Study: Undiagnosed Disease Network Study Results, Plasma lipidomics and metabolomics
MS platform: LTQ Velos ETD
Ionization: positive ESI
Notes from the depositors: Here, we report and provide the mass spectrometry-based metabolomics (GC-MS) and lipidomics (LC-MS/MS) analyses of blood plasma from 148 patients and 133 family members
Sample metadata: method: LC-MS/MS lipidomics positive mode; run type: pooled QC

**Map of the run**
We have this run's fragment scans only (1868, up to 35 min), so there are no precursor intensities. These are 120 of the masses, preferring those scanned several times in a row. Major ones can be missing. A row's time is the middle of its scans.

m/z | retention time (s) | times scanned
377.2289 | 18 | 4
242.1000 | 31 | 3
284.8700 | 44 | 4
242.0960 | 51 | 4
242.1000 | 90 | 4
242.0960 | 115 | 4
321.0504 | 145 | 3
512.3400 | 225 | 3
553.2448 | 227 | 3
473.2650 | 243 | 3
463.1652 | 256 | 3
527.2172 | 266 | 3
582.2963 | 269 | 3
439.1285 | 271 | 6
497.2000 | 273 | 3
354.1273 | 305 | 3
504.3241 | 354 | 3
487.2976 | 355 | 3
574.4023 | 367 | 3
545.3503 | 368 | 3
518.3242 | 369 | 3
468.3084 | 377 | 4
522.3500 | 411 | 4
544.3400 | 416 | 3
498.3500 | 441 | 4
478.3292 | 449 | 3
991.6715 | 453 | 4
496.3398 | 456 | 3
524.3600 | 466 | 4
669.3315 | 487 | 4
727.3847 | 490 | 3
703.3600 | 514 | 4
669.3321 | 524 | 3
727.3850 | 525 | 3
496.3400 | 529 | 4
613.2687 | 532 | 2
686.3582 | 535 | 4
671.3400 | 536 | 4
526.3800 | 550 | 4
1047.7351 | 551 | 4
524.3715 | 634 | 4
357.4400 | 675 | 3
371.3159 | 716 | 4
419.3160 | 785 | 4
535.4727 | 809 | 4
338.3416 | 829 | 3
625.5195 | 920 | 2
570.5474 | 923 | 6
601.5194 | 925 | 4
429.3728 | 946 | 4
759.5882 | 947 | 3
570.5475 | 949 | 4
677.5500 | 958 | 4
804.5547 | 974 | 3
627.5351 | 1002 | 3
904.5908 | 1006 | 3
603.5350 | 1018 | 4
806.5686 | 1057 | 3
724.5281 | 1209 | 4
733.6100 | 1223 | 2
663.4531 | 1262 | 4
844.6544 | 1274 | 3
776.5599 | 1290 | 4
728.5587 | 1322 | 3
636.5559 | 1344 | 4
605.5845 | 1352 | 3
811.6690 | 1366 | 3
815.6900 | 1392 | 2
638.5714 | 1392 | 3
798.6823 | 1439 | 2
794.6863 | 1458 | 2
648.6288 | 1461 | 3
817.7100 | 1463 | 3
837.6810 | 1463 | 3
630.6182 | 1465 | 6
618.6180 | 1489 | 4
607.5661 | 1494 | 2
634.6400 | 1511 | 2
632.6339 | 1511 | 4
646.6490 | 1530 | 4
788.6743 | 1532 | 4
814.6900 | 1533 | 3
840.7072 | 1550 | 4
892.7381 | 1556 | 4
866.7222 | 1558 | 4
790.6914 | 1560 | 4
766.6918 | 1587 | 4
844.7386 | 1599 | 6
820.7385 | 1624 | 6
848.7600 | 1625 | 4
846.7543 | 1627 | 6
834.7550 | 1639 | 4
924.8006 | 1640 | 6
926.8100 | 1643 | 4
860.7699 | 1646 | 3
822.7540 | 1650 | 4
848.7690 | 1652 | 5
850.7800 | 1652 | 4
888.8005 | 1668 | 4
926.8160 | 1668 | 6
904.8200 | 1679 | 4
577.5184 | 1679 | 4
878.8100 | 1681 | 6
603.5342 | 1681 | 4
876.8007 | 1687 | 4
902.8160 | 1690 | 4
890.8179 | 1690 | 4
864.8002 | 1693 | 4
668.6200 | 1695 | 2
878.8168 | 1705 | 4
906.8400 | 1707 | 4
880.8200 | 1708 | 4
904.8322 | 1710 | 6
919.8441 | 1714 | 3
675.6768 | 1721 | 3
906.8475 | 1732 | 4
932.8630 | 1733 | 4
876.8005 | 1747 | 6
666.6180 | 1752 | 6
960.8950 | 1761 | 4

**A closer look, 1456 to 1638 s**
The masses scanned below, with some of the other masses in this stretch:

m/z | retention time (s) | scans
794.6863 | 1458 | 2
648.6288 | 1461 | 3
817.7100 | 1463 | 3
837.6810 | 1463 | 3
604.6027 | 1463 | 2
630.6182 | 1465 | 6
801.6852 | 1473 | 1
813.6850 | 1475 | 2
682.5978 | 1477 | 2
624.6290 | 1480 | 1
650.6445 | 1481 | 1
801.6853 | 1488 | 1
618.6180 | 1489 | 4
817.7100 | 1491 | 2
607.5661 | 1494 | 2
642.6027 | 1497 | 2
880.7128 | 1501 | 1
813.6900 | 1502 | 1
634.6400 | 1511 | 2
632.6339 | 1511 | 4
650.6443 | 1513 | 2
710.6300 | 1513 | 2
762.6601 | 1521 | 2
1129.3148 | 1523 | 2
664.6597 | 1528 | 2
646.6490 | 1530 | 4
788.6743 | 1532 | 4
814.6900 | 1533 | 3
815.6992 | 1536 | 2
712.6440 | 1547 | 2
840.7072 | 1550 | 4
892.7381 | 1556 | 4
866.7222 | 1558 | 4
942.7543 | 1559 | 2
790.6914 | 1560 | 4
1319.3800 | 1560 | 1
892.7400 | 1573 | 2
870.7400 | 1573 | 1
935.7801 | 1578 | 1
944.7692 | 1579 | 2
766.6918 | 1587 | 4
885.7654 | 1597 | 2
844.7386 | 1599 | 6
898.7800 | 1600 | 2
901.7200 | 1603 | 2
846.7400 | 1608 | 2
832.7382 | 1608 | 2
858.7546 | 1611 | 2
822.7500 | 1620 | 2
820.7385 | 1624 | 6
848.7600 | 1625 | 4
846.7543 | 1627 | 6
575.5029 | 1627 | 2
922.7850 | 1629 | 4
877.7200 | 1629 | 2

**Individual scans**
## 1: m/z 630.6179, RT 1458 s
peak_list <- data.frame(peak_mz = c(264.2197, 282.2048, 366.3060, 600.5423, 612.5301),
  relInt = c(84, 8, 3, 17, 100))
Likely inorganic or metal-containing ion. A better scan would help confirm this. Estimated probability 0.78.

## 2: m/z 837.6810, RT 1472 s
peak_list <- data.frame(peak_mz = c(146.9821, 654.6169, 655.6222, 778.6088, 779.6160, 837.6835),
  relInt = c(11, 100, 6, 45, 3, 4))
Probably SM 42:1;O2, C47H95N2O6P, as [M+Na]+. Estimated probability 0.83.
Annotated peaks:
- m/z 837.6835 C47H95N2NaO6P+ (precursor)
- m/z 778.6088 C44H86NNaO6P+
- m/z 146.9821 C2H5NaO4P+

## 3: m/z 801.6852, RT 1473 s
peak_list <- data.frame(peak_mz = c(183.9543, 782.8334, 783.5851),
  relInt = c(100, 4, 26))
Ion formula probably C46H94N2O6P+. A better scan would help confirm this.

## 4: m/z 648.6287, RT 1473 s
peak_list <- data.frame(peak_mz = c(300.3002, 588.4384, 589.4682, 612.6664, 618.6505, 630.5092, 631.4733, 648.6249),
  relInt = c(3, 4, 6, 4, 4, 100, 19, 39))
Ion formula probably C42H82NO3+. A better scan would help confirm this. Much of the strong signal is not assigned to this ion.

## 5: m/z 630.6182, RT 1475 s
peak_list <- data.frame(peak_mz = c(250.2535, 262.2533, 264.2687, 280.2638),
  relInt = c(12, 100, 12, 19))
Ion formula C42H80NO2+; adduct and structure open. Estimated probability 1.00.
Annotated peaks:
- m/z 280.2638 C18H34NO+
- m/z 264.2687 C18H34N+
- m/z 262.2533 C18H32N+
- m/z 250.2535 C17H32N+

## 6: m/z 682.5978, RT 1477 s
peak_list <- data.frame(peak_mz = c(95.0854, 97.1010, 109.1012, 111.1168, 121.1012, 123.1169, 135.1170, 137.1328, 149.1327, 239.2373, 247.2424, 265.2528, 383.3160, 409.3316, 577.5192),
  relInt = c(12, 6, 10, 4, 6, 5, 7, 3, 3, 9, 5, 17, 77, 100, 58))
Likely formula C41H76O6 ([M+NH4]+, ion C41H80NO6+). Estimated probability 1.00.
Annotated peaks:
- m/z 577.5192 C37H69O4+
- m/z 409.3316 C25H45O4+
- m/z 383.3160 C23H43O4+
- m/z 265.2528 C18H33O+
- m/z 247.2424 C18H31+
- m/z 239.2373 C16H31O+
- m/z 135.1170 C10H15+
- m/z 123.1169 C9H15+
- m/z 121.1012 C9H13+
- m/z 109.1012 C8H13+
- m/z 97.1010 C7H13+
- m/z 95.0854 C7H11+

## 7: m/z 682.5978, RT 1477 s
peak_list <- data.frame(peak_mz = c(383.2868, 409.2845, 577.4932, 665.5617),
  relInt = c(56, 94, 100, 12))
Ion formula probably C41H80NO6+. A better scan would help confirm this. Much of the strong signal is not assigned to this ion.

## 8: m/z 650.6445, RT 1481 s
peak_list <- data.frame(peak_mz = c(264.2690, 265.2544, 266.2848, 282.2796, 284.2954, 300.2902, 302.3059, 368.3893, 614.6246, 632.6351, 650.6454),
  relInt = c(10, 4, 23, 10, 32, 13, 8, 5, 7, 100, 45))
Tentatively the lipid Cer 42:1;O2 (C42H83NO3, [M+H]+). Estimated probability 0.66.
Annotated peaks:
- m/z 650.6454 C42H84NO3+ (precursor)
- m/z 632.6351 C42H82NO2+
- m/z 614.6246 C42H80NO+
- m/z 368.3893 C24H50NO+
- m/z 302.3059 C18H40NO2+
- m/z 300.2902 C18H38NO2+
- m/z 284.2954 C18H38NO+
- m/z 282.2796 C18H36NO+
- m/z 266.2848 C18H36N+
- m/z 264.2690 C18H34N+

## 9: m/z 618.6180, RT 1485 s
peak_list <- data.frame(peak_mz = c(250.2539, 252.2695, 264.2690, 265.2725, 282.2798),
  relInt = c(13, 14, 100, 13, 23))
The fragments point to ceramide: Cer 18:1;O2/23:0, C41H81NO3, [M+H-H2O]+.
Annotated peaks:
- m/z 282.2798 C18H36NO+
- m/z 264.2690 C18H34N+
- m/z 252.2695 C17H34N+
- m/z 250.2539 C17H32N+

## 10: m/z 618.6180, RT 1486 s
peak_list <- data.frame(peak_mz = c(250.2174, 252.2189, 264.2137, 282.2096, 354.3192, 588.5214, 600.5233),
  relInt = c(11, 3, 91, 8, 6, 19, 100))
Ion formula C41H80NO2+; adduct and structure open. A better scan would help confirm this. Much of the strong signal is not assigned to this ion.

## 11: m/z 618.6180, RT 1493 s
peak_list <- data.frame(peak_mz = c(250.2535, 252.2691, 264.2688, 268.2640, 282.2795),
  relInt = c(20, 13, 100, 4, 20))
Level 3: Cer 18:1;O2/23:0 | C41H81NO3 | [M+H-H2O]+.
Annotated peaks:
- m/z 282.2795 C18H36NO+
- m/z 264.2688 C18H34N+
- m/z 252.2691 C17H34N+
- m/z 250.2535 C17H32N+

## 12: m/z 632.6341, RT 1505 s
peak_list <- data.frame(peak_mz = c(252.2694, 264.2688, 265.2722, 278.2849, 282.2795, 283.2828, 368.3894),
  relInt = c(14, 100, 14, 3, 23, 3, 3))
Fragments are those of a ceramide. Mass fits Cer 18:1;O2/24:0, C42H83NO3, as [M+H-H2O]+.
Annotated peaks:
- m/z 282.2795 C18H36NO+
- m/z 264.2688 C18H34N+
- m/z 252.2694 C17H34N+

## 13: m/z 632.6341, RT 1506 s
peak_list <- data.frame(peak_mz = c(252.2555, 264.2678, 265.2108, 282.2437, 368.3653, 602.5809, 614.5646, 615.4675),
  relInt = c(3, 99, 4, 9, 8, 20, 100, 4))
ceramide; Cer 18:1;O2/24:0; C42H83NO3; [M+H-H2O]+.
Annotated peaks:
- m/z 282.2437 C17H32NO2+
- m/z 264.2678 C18H34N+

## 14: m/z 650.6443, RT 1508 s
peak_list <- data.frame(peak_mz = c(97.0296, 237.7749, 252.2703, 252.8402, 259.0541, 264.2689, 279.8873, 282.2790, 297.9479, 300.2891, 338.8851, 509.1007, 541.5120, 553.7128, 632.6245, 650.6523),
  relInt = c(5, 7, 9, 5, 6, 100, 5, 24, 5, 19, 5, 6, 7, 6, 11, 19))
Comes out with scan 12, and the two masses fit one molecule, C42H83NO3, as [M+H-H2O]+ there and [M+H]+ here. Level 3: Cer 18:1;O2/24:0 | C42H83NO3 | [M+H]+.
Annotated peaks:
- m/z 650.6523 C42H84NO3+ (precursor)
- m/z 300.2891 C18H38NO2+
- m/z 282.2790 C18H36NO+
- m/z 264.2689 C18H34N+

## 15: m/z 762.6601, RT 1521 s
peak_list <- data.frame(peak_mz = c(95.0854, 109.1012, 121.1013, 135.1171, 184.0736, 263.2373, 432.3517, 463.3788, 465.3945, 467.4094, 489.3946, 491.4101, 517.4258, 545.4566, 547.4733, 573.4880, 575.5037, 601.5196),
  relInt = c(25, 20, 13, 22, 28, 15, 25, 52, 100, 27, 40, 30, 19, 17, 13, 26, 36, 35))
[M+NH4]+ of TG 44:3, C47H84O6 (rule-based lipid annotation).
Annotated peaks:
- m/z 601.5196 C39H69O4+
- m/z 575.5037 C37H67O4+
- m/z 573.4880 C37H65O4+
- m/z 547.4733 C35H63O4+
- m/z 545.4566 C35H61O4+
- m/z 517.4258 C33H57O4+
- m/z 491.4101 C31H55O4+
- m/z 489.3946 C31H53O4+
- m/z 467.4094 C29H55O4+
- m/z 465.3945 C29H53O4+
- m/z 463.3788 C29H51O4+
- m/z 263.2373 C18H31O+
- m/z 135.1171 C10H15+
- m/z 121.1013 C9H13+
- m/z 109.1012 C8H13+
- m/z 95.0854 C7H11+

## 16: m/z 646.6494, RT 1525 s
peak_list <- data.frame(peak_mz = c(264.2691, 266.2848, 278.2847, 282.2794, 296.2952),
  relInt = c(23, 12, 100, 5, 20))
Ion formula C43H84NO2+; adduct and structure open. Estimated probability 0.99.
Annotated peaks:
- m/z 296.2952 C19H38NO+
- m/z 282.2794 C18H36NO+
- m/z 278.2847 C19H36N+
- m/z 266.2848 C18H36N+
- m/z 264.2691 C18H34N+

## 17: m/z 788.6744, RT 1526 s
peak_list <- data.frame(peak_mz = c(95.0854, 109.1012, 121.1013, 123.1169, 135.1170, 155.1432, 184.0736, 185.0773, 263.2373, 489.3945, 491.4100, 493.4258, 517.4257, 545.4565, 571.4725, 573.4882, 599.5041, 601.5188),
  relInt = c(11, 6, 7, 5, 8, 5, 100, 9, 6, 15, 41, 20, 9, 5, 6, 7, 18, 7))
Level 3: TG 46:4 | C49H86O6 | [M+NH4]+.
Annotated peaks:
- m/z 601.5188 C39H69O4+
- m/z 599.5041 C39H67O4+
- m/z 573.4882 C37H65O4+
- m/z 571.4725 C37H63O4+
- m/z 545.4565 C35H61O4+
- m/z 517.4257 C33H57O4+
- m/z 493.4258 C31H57O4+
- m/z 491.4100 C31H55O4+
- m/z 489.3945 C31H53O4+
- m/z 263.2373 C18H31O+
- m/z 155.1432 C10H19O+
- m/z 135.1170 C10H15+
- m/z 123.1169 C9H15+
- m/z 121.1013 C9H13+
- m/z 109.1012 C8H13+
- m/z 95.0854 C7H11+

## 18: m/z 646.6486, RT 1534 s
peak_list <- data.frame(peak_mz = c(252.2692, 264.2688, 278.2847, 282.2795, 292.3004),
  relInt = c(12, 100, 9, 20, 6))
ceramide; Cer 18:1;O2/25:0; C43H85NO3; [M+H-H2O]+.
Annotated peaks:
- m/z 292.3004 C20H38N+
- m/z 282.2795 C18H36NO+
- m/z 278.2847 C19H36N+
- m/z 264.2688 C18H34N+
- m/z 252.2692 C17H34N+

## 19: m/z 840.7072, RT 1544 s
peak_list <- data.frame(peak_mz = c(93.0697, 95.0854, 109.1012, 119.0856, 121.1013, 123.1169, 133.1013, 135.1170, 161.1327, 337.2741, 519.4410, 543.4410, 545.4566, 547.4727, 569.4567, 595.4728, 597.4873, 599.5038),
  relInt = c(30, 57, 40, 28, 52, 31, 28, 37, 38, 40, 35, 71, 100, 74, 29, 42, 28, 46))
[M+NH4]+ of TG 50:6, C53H90O6 (rule-based lipid annotation).
Annotated peaks:
- m/z 599.5038 C39H67O4+
- m/z 597.4873 C39H65O4+
- m/z 595.4728 C39H63O4+
- m/z 569.4567 C37H61O4+
- m/z 547.4727 C35H63O4+
- m/z 545.4566 C35H61O4+
- m/z 543.4410 C35H59O4+
- m/z 519.4410 C33H59O4+
- m/z 337.2741 C21H37O3+
- m/z 161.1327 C12H17+
- m/z 135.1170 C10H15+
- m/z 133.1013 C10H13+
- m/z 123.1169 C9H15+
- m/z 121.1013 C9H13+
- m/z 119.0856 C9H11+
- m/z 109.1012 C8H13+
- m/z 95.0854 C7H11+
- m/z 93.0697 C7H9+

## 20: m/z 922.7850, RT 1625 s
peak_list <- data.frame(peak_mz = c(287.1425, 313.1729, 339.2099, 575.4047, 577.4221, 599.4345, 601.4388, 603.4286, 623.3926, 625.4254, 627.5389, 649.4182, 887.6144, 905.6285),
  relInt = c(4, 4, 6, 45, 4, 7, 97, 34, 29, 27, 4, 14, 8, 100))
Ion formula probably C59H104NO6+. Much of the strong signal is not assigned to this ion.

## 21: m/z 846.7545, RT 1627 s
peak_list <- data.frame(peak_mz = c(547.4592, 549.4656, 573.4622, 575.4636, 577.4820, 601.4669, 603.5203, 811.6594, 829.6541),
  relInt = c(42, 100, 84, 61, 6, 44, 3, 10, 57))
Ion formula probably C53H100NO6+. A better scan would help confirm this. Much of the strong signal is not assigned to this ion.

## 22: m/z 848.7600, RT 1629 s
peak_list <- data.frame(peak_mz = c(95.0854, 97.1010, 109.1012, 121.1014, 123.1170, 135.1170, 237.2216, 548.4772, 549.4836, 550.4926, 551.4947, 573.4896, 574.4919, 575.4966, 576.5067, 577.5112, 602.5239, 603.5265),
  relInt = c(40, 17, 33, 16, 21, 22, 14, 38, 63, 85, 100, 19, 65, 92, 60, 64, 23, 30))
Ion formula C53H100NO6+; adduct and structure open. The selected precursor is its M+2 isotope peak.

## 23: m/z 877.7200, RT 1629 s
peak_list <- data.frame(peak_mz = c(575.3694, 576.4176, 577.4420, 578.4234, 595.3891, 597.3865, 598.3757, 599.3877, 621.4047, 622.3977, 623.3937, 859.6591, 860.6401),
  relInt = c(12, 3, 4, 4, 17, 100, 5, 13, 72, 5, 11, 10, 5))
Ion formula probably C55H96NaO6+. The selected precursor is its M+2 isotope peak.

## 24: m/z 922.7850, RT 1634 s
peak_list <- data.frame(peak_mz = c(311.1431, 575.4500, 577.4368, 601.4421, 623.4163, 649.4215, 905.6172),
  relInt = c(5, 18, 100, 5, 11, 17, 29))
Ion formula probably C59H104NO6+.

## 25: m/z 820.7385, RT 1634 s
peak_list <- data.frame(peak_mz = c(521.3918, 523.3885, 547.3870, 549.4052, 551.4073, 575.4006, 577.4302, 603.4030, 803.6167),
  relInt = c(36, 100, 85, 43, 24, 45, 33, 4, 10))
Ion formula probably C51H98NO6+. A better scan would help confirm this. Much of the strong signal is not assigned to this ion.

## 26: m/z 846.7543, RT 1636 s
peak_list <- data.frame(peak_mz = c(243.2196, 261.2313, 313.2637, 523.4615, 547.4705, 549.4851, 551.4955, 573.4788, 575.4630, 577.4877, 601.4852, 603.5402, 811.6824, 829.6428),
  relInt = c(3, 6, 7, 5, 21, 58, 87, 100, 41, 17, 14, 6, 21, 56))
Ion formula C53H100NO6+; adduct and structure open.

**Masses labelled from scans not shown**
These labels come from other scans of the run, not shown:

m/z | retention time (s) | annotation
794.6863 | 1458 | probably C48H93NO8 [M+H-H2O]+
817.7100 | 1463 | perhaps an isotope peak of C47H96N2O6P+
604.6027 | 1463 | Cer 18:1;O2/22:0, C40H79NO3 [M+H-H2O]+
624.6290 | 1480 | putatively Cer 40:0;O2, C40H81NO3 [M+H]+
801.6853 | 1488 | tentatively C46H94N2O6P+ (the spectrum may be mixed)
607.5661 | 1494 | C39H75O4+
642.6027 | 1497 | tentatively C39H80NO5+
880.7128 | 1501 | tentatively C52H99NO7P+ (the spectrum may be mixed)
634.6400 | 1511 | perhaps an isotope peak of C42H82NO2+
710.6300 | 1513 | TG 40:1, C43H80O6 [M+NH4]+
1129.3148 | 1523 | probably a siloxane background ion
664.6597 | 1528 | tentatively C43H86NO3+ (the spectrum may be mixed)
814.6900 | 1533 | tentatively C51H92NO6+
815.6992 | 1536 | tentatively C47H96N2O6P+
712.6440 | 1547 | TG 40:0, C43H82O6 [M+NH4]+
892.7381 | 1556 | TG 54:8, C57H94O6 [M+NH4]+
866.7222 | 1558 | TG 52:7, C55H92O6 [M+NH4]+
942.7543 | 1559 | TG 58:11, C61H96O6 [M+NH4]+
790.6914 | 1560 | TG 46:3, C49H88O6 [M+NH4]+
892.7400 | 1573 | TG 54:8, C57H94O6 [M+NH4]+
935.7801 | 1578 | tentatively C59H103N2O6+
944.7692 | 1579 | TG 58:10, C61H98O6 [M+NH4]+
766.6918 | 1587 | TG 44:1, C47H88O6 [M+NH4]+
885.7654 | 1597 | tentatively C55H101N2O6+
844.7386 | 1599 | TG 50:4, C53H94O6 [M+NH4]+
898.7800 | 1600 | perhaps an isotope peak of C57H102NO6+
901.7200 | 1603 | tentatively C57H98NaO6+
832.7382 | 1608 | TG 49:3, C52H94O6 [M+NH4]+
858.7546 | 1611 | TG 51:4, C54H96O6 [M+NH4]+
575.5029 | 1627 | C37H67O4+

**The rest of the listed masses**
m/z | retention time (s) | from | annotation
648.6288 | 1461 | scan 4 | tentatively C42H82NO3+ (the spectrum may be mixed)
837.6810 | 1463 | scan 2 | likely SM 42:1;O2, C47H95N2O6P [M+Na]+
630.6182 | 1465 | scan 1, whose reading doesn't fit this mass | unknown
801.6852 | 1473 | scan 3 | tentatively C46H94N2O6P+
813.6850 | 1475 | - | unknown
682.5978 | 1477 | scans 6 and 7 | probably C41H76O6 [M+NH4]+
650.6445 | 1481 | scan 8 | tentatively Cer 42:1;O2, C42H83NO3 [M+H]+
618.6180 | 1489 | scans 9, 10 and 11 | Cer 18:1;O2/23:0, C41H81NO3 [M+H-H2O]+
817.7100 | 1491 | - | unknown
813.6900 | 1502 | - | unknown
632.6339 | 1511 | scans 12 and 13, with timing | probably [M+H-H2O]+ of the molecule that gives 650.6443 (Cer 18:1;O2/24:0)
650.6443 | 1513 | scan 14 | Cer 18:1;O2/24:0, C42H83NO3 [M+H]+
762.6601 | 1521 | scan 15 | TG 44:3, C47H84O6 [M+NH4]+
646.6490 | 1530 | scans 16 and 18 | Cer 18:1;O2/25:0, C43H85NO3 [M+H-H2O]+
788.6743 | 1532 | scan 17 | TG 46:4, C49H86O6 [M+NH4]+
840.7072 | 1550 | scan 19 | TG 50:6, C53H90O6 [M+NH4]+
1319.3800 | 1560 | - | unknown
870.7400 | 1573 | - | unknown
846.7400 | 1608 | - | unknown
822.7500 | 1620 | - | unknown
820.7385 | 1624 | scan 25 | tentatively C51H98NO6+ (the spectrum may be mixed)
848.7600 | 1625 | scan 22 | perhaps an isotope peak of C53H100NO6+
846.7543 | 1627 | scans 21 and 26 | tentatively C53H100NO6+ (the spectrum may be mixed)
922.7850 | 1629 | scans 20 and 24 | tentatively C59H104NO6+ (the spectrum may be mixed)
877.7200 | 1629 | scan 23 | perhaps an isotope peak of C55H96NaO6+

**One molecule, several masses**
- At 1513 s, 2 masses probably come from one molecule, Cer 18:1;O2/24:0 (C42H83NO3): 650.6443 [M+H]+ and 632.6339 [M+H-H2O]+.